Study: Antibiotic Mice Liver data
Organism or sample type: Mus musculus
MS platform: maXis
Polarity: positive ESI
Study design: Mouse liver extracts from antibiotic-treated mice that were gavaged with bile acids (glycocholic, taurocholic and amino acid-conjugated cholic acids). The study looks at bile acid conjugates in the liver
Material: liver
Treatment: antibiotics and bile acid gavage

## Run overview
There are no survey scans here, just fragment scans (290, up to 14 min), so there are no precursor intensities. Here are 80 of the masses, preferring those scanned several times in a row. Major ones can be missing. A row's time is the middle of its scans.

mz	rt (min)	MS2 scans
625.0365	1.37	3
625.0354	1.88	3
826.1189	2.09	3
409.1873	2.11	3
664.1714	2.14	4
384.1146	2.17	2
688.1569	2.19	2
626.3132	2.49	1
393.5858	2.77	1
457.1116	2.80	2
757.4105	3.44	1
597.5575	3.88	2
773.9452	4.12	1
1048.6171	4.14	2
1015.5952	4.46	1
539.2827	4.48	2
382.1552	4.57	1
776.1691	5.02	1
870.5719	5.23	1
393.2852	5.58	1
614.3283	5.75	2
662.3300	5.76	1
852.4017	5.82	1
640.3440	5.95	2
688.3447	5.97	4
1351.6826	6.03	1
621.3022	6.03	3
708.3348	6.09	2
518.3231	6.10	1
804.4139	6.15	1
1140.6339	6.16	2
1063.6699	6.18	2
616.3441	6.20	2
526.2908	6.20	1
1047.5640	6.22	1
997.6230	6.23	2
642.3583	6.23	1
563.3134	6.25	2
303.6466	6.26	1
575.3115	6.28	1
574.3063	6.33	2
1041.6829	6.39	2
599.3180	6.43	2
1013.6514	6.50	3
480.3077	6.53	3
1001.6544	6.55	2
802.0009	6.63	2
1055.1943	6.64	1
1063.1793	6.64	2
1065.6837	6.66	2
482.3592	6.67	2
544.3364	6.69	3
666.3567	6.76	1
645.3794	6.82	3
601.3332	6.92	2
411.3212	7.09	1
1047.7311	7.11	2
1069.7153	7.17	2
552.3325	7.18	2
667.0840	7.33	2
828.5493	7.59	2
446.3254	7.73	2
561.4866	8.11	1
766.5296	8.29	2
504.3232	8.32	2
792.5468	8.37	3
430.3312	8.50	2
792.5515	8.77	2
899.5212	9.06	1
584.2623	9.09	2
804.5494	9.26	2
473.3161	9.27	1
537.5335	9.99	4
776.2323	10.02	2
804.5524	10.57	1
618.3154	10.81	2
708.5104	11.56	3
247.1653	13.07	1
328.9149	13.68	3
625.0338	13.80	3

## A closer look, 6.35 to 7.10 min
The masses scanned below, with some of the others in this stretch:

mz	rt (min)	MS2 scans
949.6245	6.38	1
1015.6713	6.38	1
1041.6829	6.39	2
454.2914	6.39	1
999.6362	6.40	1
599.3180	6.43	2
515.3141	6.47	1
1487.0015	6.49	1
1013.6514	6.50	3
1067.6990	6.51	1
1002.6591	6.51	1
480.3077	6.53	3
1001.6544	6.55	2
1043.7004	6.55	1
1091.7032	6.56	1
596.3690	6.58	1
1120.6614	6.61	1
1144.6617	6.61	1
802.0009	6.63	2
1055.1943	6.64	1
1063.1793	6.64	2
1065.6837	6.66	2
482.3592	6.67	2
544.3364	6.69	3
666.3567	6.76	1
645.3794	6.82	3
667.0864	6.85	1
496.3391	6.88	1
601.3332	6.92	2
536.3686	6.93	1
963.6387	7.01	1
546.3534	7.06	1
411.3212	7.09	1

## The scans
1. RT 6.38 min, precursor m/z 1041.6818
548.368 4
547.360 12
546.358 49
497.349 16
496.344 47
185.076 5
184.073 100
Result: Tentative composition C52H101N2O14P2+. The selected precursor is its M+2 isotope peak.

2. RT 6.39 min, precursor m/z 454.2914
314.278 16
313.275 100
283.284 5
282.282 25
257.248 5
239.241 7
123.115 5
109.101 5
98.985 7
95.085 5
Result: Level 3: LPE 16:0 | C21H44NO7P | [M+H]+.
Peaks: 257.248 C16H33O2+ (C5H12NO5P lost); 109.101 C8H13+; 95.085 C7H11+

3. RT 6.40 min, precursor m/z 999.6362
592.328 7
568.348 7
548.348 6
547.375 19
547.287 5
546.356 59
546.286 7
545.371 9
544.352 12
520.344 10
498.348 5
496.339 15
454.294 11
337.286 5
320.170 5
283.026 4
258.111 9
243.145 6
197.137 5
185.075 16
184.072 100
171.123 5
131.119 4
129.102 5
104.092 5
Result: Low-mass fragments fit 171.123 C7H15N4O+, 129.102 C6H13N2O+.

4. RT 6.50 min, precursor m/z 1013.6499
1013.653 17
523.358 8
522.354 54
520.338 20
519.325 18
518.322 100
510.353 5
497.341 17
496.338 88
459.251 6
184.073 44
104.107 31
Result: Ion formula C48H100N2NaO14P2+; adduct and structure open.
Peaks: 1013.653 precursor; 104.107 C5H14NO+

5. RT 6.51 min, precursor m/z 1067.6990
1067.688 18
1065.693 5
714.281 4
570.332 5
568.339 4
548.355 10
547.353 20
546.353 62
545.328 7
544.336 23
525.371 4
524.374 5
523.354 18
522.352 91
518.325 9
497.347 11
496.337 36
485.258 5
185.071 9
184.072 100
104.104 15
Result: Tentative composition C54H105N2O14P2+. This ion alone may not settle the call. Much of the strong signal is not assigned to this ion.

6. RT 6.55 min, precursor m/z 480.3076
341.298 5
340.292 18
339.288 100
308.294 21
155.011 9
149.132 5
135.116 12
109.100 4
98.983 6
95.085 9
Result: [M+H]+ of LPE 18:1, C23H46NO7P (rule-based lipid annotation). Double-bond position and branching are not determined.
Peaks: 339.288 C21H39O3+ (C2H8NO4P lost); 308.294 C20H38NO+ (C3H9O6P lost); 149.132 C11H17+; 135.116 C10H15+; 109.100 C8H13+; 98.983 H4O4P+; 95.085 C7H11+

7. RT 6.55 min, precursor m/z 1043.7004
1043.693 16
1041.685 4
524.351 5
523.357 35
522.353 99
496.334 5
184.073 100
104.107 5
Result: Ion formula C52H105N2O14P2+; adduct and structure open. Much of the strong signal is not assigned to this ion.

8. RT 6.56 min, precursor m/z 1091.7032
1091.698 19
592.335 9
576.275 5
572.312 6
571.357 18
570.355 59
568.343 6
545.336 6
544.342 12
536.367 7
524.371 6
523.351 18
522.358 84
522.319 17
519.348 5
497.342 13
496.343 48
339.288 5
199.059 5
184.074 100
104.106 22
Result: Tentative composition C56H105N2O14P2+. This ion alone may not settle the call. Much of the strong signal is not assigned to this ion.

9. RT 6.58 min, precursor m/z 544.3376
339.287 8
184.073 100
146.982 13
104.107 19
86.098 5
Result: Ion formula C28H51NO7P+; adduct and structure open. Class: Glycerophospholipids.
Peaks: 339.287 C21H39O3+; 104.107 C5H14NO+

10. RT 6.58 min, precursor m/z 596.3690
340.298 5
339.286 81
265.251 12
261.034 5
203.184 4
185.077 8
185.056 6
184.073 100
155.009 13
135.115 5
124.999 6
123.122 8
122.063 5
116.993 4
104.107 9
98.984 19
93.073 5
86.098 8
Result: Lipid: LPC 24:6 (C32H54NO7P, [M+H]+). Double-bond position and branching are not determined.
Peaks: 340.298 C24H38N+; 339.286 C21H39O3+; 265.251 C18H33O+; 185.056 C5H14O5P+; 155.009 C3H8O5P+; 124.999 C2H6O4P+; 104.107 C5H14NO+; 98.984 H4O4P+

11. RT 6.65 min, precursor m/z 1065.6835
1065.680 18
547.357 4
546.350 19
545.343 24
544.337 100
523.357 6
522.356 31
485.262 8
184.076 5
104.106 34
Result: Ion formula C52H104N2NaO14P2+; adduct and structure open. Much of the strong signal is not assigned to this ion.

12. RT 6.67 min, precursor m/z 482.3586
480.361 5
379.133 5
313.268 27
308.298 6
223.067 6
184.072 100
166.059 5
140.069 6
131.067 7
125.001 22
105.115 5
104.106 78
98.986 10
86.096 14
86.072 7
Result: Tentative: LPC O-16:0 (C24H52NO6P, [M+H]+). Branching and the place of the chain on the backbone are not determined.
Peaks: 104.106 C5H14NO+; 86.096 C5H12N+

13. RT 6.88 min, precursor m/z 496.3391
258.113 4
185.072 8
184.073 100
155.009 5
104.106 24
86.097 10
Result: LPC 16:0, C24H50NO7P, [M+H]+; lysophosphatidylcholine by its class-specific fragments.
Peaks: 104.106 C5H14NO+; 86.097 C5H12N+

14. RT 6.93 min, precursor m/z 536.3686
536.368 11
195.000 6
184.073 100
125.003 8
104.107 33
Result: LPC 19:1, C27H54NO7P, [M+H]+; lysophosphatidylcholine by its class-specific fragments.
Peaks: 536.368 precursor; 104.107 C5H14NO+

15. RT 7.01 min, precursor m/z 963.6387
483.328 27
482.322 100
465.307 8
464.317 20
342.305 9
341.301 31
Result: Ion formula C46H97N2O14P2+; adduct and structure open.
Peaks: 482.322 C23H49NO7P+

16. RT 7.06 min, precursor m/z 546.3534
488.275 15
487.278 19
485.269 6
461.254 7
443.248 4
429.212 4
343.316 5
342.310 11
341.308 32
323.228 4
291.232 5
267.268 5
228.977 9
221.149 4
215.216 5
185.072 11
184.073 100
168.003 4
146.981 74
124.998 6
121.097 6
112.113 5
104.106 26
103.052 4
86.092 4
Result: Ion formula C26H54NNaO7P+; adduct and structure open. Class: Glycerophospholipids.
Peaks: 488.275 C22H44NNaO7P+ (C4H10 lost); 487.278 C23H45NaO7P+ (C3H9N lost); 341.308 C24H39N+•; 291.232 C19H31O2+; 267.268 C18H35O+; 221.149 C12H22NaO2+; 168.003 CH8NNaO5P+; 146.981 C2H5NaO4P+; 104.106 C5H14NO+

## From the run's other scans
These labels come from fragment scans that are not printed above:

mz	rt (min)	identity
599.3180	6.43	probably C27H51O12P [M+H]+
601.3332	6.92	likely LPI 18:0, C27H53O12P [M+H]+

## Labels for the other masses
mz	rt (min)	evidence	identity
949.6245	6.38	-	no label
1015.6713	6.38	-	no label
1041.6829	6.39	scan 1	perhaps an isotope peak of C52H101N2O14P2+
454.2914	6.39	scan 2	LPE 16:0, C21H44NO7P [M+H]+
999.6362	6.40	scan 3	no label
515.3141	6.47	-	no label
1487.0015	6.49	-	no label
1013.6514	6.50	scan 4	C48H100N2NaO14P2+
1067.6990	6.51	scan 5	tentatively C54H105N2O14P2+ (the spectrum may be mixed)
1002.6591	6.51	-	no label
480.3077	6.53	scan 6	LPE 18:1, C23H46NO7P [M+H]+
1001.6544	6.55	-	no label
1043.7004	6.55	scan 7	probably C52H105N2O14P2+ (the spectrum may be mixed)
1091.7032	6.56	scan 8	tentatively C56H105N2O14P2+ (the spectrum may be mixed)
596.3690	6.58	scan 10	LPC 24:6, C32H54NO7P [M+H]+
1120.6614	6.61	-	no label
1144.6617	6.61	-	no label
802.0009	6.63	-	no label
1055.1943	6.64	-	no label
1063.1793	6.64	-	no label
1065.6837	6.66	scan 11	probably C52H104N2NaO14P2+ (the spectrum may be mixed)
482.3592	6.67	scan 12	tentatively LPC O-16:0 or an isomer, C24H52NO6P [M+H]+
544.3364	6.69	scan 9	C28H51NO7P+
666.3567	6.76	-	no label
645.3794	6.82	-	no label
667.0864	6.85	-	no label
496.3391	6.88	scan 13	LPC 16:0, C24H50NO7P [M+H]+
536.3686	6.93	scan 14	LPC 19:1, C27H54NO7P [M+H]+
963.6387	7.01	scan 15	C46H97N2O14P2+
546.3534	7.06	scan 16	C26H54NNaO7P+
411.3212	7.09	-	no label